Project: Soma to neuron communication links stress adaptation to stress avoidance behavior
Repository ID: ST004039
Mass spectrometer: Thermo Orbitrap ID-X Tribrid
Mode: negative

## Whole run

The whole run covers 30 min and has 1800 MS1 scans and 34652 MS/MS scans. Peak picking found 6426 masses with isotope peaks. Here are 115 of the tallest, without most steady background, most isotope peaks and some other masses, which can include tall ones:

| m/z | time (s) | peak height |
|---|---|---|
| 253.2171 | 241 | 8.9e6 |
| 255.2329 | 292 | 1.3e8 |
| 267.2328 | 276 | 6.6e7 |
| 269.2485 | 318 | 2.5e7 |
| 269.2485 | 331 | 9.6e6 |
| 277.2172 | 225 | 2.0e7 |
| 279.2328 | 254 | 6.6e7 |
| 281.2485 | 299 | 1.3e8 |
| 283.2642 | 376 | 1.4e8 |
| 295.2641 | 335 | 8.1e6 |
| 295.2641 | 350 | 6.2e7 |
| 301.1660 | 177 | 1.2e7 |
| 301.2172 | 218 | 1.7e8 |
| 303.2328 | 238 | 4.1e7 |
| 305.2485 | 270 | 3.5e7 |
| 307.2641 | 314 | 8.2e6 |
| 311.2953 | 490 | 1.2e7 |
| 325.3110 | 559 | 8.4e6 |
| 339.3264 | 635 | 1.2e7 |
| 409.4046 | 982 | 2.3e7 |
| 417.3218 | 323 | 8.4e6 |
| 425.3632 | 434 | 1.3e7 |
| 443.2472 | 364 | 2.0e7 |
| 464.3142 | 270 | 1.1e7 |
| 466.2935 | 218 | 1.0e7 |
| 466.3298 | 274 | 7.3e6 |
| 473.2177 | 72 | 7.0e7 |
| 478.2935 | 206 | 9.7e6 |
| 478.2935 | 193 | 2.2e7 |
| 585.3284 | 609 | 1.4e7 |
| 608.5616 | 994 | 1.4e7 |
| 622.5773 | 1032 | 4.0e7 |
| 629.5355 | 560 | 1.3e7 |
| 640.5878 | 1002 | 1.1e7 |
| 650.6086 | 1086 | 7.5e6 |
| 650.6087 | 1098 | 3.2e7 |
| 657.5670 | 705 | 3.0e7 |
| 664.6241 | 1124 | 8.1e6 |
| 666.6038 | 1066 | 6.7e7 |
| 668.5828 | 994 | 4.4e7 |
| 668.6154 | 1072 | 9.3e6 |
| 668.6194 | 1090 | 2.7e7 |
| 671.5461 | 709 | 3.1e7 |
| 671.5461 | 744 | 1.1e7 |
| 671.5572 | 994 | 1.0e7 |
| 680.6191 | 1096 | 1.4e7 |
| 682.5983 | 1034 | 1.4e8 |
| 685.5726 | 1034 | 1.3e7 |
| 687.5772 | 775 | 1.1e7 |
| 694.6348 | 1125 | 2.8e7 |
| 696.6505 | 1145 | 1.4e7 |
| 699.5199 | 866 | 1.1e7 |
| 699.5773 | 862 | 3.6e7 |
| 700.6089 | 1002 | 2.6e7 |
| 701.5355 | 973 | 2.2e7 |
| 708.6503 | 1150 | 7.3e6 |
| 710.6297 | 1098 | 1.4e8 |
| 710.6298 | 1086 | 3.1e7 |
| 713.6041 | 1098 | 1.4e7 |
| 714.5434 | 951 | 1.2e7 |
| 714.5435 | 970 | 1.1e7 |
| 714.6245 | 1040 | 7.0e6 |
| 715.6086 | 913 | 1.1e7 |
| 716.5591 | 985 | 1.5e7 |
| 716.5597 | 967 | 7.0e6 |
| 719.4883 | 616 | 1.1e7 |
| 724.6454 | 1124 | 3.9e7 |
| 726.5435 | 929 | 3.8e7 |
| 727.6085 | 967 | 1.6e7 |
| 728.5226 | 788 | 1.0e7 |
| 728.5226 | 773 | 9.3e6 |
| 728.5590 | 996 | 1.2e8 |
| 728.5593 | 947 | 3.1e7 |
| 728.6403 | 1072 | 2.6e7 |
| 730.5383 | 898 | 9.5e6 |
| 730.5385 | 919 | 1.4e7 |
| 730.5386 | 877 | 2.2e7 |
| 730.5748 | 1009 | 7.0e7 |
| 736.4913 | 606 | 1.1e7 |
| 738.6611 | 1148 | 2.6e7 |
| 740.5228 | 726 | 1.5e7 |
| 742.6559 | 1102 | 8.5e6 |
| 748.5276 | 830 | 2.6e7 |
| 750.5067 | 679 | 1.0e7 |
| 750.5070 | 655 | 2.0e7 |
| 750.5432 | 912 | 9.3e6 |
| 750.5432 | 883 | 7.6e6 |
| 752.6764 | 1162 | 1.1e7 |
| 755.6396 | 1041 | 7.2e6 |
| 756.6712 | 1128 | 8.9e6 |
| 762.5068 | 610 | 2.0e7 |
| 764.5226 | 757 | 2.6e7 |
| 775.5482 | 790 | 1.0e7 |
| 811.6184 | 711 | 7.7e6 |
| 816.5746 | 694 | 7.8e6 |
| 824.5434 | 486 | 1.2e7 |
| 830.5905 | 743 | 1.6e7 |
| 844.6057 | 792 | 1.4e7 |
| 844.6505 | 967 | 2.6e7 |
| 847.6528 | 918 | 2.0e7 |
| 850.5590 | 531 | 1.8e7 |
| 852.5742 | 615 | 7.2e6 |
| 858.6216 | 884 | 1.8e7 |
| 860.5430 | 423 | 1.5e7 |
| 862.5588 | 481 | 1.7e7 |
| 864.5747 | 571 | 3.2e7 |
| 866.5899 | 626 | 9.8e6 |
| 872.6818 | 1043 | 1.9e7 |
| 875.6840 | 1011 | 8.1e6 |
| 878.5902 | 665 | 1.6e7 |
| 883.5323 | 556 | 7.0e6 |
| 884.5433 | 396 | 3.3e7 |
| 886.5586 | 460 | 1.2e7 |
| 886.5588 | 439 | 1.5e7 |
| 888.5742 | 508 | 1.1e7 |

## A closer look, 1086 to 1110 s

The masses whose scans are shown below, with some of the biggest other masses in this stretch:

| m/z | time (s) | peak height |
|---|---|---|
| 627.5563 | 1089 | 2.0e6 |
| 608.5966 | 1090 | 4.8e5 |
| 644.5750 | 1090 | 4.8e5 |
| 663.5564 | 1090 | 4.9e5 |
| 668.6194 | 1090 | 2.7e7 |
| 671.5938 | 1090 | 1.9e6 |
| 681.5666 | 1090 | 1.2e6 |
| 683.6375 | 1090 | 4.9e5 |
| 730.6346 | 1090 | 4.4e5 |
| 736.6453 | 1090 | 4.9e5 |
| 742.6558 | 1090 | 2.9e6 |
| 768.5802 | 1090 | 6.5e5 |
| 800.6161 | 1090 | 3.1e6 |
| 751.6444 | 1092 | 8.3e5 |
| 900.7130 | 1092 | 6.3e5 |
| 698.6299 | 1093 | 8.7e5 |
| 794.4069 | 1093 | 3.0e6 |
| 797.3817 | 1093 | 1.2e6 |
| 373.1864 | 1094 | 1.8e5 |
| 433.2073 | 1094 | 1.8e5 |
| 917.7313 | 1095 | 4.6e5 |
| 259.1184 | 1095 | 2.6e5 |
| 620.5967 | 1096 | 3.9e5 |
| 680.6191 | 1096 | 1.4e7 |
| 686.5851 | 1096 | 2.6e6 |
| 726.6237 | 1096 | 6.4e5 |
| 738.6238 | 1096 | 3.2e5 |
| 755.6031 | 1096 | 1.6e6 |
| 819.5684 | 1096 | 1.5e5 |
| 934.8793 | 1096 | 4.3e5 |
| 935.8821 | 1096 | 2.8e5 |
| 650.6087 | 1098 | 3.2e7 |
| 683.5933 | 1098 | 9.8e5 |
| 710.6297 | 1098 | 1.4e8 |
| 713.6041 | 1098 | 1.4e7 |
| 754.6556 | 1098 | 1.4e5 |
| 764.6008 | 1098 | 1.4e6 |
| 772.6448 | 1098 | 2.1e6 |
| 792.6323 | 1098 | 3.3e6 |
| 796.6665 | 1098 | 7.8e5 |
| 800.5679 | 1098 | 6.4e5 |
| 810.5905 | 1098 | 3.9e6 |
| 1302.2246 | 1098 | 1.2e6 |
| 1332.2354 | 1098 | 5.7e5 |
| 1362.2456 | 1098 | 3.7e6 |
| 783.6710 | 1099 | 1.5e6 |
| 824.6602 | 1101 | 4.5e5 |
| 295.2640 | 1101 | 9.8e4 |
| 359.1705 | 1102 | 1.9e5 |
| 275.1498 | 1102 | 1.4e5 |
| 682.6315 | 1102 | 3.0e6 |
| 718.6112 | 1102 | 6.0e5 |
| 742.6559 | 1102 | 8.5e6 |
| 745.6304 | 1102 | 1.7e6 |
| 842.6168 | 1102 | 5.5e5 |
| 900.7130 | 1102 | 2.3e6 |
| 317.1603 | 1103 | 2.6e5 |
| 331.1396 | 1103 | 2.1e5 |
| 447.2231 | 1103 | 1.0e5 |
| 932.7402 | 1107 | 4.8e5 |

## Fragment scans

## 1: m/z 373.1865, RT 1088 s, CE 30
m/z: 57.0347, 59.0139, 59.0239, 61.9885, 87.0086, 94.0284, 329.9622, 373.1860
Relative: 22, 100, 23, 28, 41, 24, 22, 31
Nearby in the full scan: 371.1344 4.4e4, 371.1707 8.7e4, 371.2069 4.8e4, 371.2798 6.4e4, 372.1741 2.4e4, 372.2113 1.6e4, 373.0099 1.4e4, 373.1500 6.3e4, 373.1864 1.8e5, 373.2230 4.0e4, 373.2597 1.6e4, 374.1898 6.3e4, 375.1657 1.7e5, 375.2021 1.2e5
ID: The ion is C18H29O8-. A better scan would help confirm this. (p = 0.90).
Assigned peaks: 57.0347: C3H5O-; 59.0139: C2H3O2-; 87.0086: C3H3O3-; 373.1860: precursor

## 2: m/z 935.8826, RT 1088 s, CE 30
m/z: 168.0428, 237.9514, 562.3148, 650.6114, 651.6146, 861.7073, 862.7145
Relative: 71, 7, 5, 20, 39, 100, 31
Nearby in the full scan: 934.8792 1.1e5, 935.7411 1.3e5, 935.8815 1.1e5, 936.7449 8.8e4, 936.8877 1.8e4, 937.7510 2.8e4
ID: Best ion formula, uncertain: C59H116NO6-. The selected precursor is its M+1 isotope peak. The spectrum may be mixed.

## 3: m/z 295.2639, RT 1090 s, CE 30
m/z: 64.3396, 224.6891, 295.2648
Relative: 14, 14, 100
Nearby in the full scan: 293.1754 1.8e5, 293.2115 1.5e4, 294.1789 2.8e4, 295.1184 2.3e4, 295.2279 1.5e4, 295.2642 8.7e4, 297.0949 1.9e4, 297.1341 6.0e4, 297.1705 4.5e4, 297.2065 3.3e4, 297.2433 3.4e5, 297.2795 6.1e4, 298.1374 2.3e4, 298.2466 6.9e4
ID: Best ion formula, uncertain: C19H35O2-. Possibly formed in the source.

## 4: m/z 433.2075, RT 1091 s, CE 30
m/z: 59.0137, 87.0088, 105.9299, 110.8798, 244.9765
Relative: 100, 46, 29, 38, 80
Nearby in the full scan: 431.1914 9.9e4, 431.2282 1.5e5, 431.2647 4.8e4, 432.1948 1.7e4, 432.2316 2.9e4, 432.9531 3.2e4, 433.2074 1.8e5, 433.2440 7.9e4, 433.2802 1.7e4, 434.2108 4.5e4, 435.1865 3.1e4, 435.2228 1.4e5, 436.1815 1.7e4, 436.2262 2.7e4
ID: Best ion formula, uncertain: C20H33O10-. A better scan would help confirm this. Much of the strong signal is not assigned to this ion.

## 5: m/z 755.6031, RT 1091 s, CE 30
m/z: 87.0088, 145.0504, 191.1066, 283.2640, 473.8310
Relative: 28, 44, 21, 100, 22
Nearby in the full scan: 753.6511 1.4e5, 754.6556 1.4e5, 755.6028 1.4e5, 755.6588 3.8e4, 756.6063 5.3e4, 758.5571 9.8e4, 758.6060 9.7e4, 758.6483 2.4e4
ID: Best ion formula, uncertain: C44H83O9-. A better scan would help confirm this. (p = 0.69).
Assigned peaks: 87.0088: C3H3O3-; 145.0504: C6H9O4-; 283.2640: C18H35O2-

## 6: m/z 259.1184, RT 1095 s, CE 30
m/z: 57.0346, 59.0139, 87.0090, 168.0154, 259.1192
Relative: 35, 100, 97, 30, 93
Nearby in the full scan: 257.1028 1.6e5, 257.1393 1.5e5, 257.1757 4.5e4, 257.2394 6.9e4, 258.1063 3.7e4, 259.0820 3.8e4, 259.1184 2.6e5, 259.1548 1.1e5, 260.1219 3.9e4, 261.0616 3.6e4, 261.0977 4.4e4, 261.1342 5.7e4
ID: The ion is C12H19O6-. (p = 0.99).
Assigned peaks: 57.0346: C3H5O-; 59.0139: C2H3O2-; 87.0090: C3H3O3- loss of C9H16O3; 259.1192: precursor

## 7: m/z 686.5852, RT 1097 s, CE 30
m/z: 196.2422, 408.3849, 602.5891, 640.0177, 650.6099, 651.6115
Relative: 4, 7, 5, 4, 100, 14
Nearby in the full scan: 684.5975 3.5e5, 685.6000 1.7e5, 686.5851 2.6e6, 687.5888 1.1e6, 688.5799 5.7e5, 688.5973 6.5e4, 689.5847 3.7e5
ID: The ion is C41H81ClNO4-. Another ion of the same compound would help confirm this. (p = 0.98).
Assigned peaks: 408.3849: C26H50NO2-; 602.5891: C40H76NO2-; 650.6099: C41H80NO4- loss of HCl

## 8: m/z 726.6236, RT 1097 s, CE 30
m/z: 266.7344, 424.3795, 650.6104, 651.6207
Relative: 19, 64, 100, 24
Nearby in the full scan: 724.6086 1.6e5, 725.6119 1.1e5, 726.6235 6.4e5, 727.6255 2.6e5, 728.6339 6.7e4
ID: The ion is C43H84NO7-. Another ion of the same compound would help confirm this. (p = 0.97).
Assigned peaks: 424.3795: C26H50NO3-; 650.6104: C41H80NO4- loss of C2H4O3

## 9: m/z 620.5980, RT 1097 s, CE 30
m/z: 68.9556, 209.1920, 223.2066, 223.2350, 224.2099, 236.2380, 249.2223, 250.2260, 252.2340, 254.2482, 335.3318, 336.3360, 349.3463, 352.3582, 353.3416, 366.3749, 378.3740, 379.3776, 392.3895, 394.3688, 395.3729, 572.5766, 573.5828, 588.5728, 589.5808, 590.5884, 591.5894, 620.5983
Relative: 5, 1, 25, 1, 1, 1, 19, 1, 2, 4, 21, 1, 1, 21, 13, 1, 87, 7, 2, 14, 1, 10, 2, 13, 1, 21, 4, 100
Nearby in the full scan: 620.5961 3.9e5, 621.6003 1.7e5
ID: The ion is C40H78NO3-. (p = 0.98).
Assigned peaks: 223.2066: C15H27O-; 249.2223: C17H29O-; 254.2482: C16H32NO-; 335.3318: C23H43O-; 352.3582: C23H46NO-; 353.3416: C23H45O2-; 378.3740: C25H48NO-; 394.3688: C25H48NO2-; 572.5766: C39H74NO- loss of CH4O2; 588.5728: C39H74NO2- loss of CH4O; 590.5884: C39H76NO2- loss of CH2O; 620.5983: precursor

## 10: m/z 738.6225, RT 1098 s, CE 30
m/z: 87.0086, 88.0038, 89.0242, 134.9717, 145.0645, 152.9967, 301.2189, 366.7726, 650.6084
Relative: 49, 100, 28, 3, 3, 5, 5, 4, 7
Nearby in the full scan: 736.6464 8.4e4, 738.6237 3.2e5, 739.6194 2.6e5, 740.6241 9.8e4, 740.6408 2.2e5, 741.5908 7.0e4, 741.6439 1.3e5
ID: Ranked ion formulas (unconfirmed): C44H84NO7- 0.27. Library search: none.

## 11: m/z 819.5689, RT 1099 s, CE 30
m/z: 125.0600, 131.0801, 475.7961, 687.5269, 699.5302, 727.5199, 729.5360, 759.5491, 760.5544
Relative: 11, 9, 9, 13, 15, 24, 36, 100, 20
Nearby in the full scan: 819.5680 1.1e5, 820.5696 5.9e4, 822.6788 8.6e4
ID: Mass differences fit C2H4O2 to 759.5491, C5H8O4 to 687.5269. Formula: undetermined. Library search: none.

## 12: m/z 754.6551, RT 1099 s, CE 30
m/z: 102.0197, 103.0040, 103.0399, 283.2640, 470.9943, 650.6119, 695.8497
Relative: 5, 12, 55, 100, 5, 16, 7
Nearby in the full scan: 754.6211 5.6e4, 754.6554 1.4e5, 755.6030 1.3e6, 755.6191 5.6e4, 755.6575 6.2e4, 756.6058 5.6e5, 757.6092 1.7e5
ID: Formula only (level 4): C43H85NO5, [M+CH3COO]-.
Assigned peaks: 102.0197: C3H4NO3-; 103.0040: C3H3O4-; 103.0399: C4H7O3-; 283.2640: C18H35O2-

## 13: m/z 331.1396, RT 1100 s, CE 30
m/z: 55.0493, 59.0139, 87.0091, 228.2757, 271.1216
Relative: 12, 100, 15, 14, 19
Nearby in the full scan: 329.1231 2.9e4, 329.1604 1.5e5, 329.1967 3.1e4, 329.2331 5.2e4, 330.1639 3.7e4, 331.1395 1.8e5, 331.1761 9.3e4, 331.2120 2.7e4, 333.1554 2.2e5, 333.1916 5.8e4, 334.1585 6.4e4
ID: The ion is C15H23O8-. (p = 0.99).
Assigned peaks: 59.0139: C2H3O2-; 87.0091: C3H3O3-

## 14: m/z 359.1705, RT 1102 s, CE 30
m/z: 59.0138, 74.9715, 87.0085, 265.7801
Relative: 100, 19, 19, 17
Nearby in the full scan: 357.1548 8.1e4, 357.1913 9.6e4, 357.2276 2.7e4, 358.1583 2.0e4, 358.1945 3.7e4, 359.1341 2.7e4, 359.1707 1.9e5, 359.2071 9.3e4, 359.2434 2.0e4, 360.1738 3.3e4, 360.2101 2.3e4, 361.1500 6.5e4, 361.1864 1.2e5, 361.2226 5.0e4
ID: The ion is C17H27O8-. (p = 0.90).
Assigned peaks: 59.0138: C2H3O2-; 87.0085: C3H3O3-

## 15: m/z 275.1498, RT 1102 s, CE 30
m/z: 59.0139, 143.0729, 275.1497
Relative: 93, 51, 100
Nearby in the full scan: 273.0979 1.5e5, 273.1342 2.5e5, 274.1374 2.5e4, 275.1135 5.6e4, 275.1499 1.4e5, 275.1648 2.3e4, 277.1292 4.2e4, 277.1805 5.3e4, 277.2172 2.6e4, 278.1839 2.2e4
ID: The ion is C13H23O6-. (p = 0.99).
Assigned peaks: 59.0139: C2H3O2-; 275.1497: precursor

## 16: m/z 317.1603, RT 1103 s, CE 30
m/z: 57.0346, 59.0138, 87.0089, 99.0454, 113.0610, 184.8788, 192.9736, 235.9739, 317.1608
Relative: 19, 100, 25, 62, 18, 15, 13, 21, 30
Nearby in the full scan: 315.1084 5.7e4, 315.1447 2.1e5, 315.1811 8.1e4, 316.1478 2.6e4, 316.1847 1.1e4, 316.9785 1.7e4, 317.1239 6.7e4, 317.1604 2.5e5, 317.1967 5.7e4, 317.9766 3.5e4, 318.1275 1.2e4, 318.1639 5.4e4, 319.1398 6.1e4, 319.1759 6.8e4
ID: Best ion formula, uncertain: C15H25O7-. (p = 0.84).
Assigned peaks: 57.0346: C3H5O-; 59.0138: C2H3O2-; 87.0089: C3H3O3-; 99.0454: C5H7O2-; 113.0610: C6H9O2-; 317.1608: precursor

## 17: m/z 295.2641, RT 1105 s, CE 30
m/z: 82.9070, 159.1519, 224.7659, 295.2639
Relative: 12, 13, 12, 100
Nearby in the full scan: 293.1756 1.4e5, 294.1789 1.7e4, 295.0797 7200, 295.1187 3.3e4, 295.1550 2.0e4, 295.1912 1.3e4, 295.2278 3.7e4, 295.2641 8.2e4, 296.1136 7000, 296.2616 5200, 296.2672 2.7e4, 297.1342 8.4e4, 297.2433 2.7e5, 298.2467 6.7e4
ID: Best ion formula, uncertain: C19H35O2-. Possibly formed in the source. The spectrum may be mixed.

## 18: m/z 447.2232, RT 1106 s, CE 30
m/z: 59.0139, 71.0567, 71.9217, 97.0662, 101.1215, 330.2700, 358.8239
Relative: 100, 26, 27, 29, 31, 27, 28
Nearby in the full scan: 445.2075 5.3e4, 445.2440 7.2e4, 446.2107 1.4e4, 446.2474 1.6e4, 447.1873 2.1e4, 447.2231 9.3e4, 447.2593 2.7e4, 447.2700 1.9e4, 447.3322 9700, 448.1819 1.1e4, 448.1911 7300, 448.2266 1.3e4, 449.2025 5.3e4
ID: Best ion formula, uncertain: C21H35O10-. Much of the strong signal is not assigned to this ion.

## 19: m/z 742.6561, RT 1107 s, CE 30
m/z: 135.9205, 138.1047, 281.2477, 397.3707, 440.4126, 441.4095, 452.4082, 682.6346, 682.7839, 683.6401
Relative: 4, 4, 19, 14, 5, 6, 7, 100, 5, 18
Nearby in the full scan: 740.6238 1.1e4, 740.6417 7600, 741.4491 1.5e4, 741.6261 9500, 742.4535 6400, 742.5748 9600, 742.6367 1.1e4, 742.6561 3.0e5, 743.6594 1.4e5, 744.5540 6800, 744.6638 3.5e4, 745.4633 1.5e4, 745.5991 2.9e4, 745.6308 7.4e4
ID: Lipid Cer 42:0;O4 (C42H85NO5, [M+CH3COO]-); chains and positions are not fixed. (p = 0.97).
Assigned peaks: 281.2477: C18H33O2-; 397.3707: C28H47N-•; 682.6346: C42H84NO5- loss of C2H4O2

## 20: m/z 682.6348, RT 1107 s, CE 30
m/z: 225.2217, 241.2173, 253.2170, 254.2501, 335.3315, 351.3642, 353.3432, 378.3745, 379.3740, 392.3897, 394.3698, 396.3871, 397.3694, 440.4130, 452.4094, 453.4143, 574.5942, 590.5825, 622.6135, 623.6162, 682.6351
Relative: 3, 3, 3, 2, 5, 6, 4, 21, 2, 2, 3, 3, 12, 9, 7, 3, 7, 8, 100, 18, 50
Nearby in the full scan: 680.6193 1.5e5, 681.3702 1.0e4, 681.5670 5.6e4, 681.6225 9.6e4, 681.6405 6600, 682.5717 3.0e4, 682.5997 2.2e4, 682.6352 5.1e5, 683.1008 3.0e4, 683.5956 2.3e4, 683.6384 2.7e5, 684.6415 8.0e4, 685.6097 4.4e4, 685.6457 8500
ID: The ion is C42H84NO5-. (p = 1.00). Class: Sphingolipids.
Assigned peaks: 335.3315: C23H43O-; 378.3745: C25H48NO-; 397.3694: C25H49O3-; 452.4094: C28H54NO3-; 574.5942: C39H76NO- loss of C3H8O4; 622.6135: C40H80NO3- loss of C2H4O2; 682.6351: precursor

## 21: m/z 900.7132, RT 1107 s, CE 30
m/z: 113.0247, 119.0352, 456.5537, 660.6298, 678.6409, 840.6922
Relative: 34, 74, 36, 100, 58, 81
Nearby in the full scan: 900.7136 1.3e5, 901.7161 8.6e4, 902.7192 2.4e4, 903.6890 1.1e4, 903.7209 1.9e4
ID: Ion C51H98NO11-, likely [M+CH3COO]- of C49H95NO9; structure open. (p = 0.95).
Assigned peaks: 113.0247: C5H5O3-; 119.0352: C4H7O4-; 660.6298: C43H82NO3-; 678.6409: C43H84NO4-; 840.6922: C49H94NO9- loss of C2H4O2

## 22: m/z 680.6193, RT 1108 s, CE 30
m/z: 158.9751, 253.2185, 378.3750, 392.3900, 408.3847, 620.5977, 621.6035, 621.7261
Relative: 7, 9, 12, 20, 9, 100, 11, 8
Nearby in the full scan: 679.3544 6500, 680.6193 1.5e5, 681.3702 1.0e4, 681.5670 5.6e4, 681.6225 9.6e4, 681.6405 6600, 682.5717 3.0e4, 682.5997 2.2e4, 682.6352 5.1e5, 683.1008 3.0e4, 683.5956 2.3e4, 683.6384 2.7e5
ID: Comes out with scan 8, and the two masses fit one molecule, C42H83NO5, as [M+HCOO]- there and [M-H]- here. So this ion is probably C42H82NO5-.
Assigned peaks: 378.3750: C25H48NO-; 392.3900: C26H50NO-; 408.3847: C26H50NO2-; 620.5977: C40H78NO3- loss of C2H4O2

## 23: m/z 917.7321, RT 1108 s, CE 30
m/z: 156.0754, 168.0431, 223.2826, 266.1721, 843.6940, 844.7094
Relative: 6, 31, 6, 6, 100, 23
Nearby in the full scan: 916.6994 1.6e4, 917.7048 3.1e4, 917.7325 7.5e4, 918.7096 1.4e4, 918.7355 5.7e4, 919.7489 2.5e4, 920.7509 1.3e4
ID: Tentatively the lipid SM 44:1;O3 (C49H99N2O7P, [M+CH3COO]-). (p = 0.65).
Assigned peaks: 168.0431: C4H11NO4P-; 843.6940: C48H96N2O7P- loss of C3H6O2

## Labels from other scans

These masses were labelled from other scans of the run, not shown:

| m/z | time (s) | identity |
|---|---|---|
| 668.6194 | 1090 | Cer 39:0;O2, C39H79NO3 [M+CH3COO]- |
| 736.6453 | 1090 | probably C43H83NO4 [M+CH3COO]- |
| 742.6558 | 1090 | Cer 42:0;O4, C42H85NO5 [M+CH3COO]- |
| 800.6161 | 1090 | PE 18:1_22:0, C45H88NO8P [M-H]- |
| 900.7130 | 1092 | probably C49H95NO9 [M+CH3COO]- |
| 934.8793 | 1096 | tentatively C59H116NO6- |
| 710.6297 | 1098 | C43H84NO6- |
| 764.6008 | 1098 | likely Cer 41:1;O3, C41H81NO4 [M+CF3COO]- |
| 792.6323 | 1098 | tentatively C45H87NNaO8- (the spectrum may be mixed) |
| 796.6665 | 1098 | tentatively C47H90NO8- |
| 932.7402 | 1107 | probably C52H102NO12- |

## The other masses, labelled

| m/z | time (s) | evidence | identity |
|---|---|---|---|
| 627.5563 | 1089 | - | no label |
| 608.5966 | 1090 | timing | probably [M-H]- of the molecule that gives 668.6194 (Cer 39:0;O2) |
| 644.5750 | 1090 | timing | probably [M+Cl]- of the molecule that gives 668.6194 (Cer 39:0;O2) |
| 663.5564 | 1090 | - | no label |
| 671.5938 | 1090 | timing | probably [M+NO3]- of the molecule that gives 668.6194 (Cer 39:0;O2) |
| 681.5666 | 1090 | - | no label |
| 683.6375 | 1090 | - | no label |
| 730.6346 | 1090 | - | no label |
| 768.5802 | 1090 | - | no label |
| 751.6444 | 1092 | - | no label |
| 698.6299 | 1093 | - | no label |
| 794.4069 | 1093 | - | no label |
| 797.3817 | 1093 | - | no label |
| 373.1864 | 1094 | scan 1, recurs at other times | probably C18H29O8- (perhaps background, or a peak's tail) |
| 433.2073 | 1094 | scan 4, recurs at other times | tentatively C20H33O10- (the spectrum may be mixed) (perhaps background, or a peak's tail) |
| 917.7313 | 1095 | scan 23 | tentatively SM 44:1;O3, C49H99N2O7P [M+CH3COO]- |
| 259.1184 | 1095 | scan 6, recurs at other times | C12H19O6- (perhaps background, or a peak's tail) |
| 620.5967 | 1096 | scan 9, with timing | probably [M-H]- of the molecule that gives 680.6191 (C40H79NO3) |
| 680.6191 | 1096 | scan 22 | C42H82NO5-, which with 620.5967 and 683.5933 fits [M+CH3COO]- of C40H79NO3 |
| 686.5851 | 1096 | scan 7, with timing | probably [M+Cl]- of the molecule that gives 764.6008 (likely Cer 41:1;O3) |
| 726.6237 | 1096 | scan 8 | probably C43H84NO7-, which with 1362.2456 fits [M+HCOO]- of C42H83NO5 |
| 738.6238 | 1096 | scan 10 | no label |
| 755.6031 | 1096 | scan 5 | tentatively C44H83O9- |
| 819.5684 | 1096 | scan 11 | no label |
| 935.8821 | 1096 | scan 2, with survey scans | probably an isotope peak of 934.8793 |
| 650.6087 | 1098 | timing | probably [M-H]- of the molecule that gives 764.6008 (likely Cer 41:1;O3) |
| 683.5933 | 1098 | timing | probably [M+NO3]- of the molecule that gives 680.6191 (C40H79NO3) |
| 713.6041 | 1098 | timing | probably [M+NO3]- of the molecule that gives 764.6008 (likely Cer 41:1;O3) |
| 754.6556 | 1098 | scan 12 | probably C43H85NO5 [M+CH3COO]- |
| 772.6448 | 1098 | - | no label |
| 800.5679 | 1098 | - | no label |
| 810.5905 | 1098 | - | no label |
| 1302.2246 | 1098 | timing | probably [2M-H]- of the molecule that gives 764.6008 (likely Cer 41:1;O3) |
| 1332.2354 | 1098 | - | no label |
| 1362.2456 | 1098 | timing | probably [2M-H]- of the molecule that gives 726.6237 (C42H83NO5) |
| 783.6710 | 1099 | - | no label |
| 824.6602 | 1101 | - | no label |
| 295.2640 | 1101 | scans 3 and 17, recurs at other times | tentatively C19H35O2- (perhaps background, or a peak's tail) |
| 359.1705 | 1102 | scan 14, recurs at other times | C17H27O8- (perhaps background, or a peak's tail) |
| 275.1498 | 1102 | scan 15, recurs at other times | C13H23O6- (perhaps background, or a peak's tail) |
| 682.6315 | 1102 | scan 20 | C42H84NO5- |
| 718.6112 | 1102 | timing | probably [M+Cl]- of the molecule that gives 742.6559 (Cer 42:0;O4) |
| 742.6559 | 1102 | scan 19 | Cer 42:0;O4, C42H85NO5 [M+CH3COO]- |
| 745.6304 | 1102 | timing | probably [M+NO3]- of the molecule that gives 742.6559 (Cer 42:0;O4) |
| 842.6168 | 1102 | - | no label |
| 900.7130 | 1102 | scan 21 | probably C49H95NO9 [M+CH3COO]- |
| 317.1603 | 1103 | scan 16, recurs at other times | tentatively C15H25O7- (perhaps background, or a peak's tail) |
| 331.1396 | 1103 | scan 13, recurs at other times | C15H23O8- (perhaps background, or a peak's tail) |
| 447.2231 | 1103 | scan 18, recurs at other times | tentatively C21H35O10- (the spectrum may be mixed) (perhaps background, or a peak's tail) |

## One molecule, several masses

- At 1090 s, 4 masses probably come from one molecule, Cer 39:0;O2 (C39H79NO3): 668.6194 [M+CH3COO]-, 608.5966 [M-H]-, 644.5750 [M+Cl]- and 671.5938 [M+NO3]-.
- At 1096 s, 3 masses probably come from one molecule, C40H79NO3: 680.6191 [M+CH3COO]-, 620.5967 [M-H]- and 683.5933 [M+NO3]-.
- At 1096 s, 2 masses probably come from one molecule, C42H83NO5: 726.6237 [M+HCOO]- and 1362.2456 [2M-H]-.
- At 1098 s, 5 masses probably come from one molecule, likely Cer 41:1;O3 (C41H81NO4): 764.6008 [M+CF3COO]-, 650.6087 [M-H]-, 686.5851 [M+Cl]-, 713.6041 [M+NO3]- and 1302.2246 [2M-H]-.
- At 1102 s, 3 masses probably come from one molecule, Cer 42:0;O4 (C42H85NO5): 742.6559 [M+CH3COO]-, 718.6112 [M+Cl]- and 745.6304 [M+NO3]-.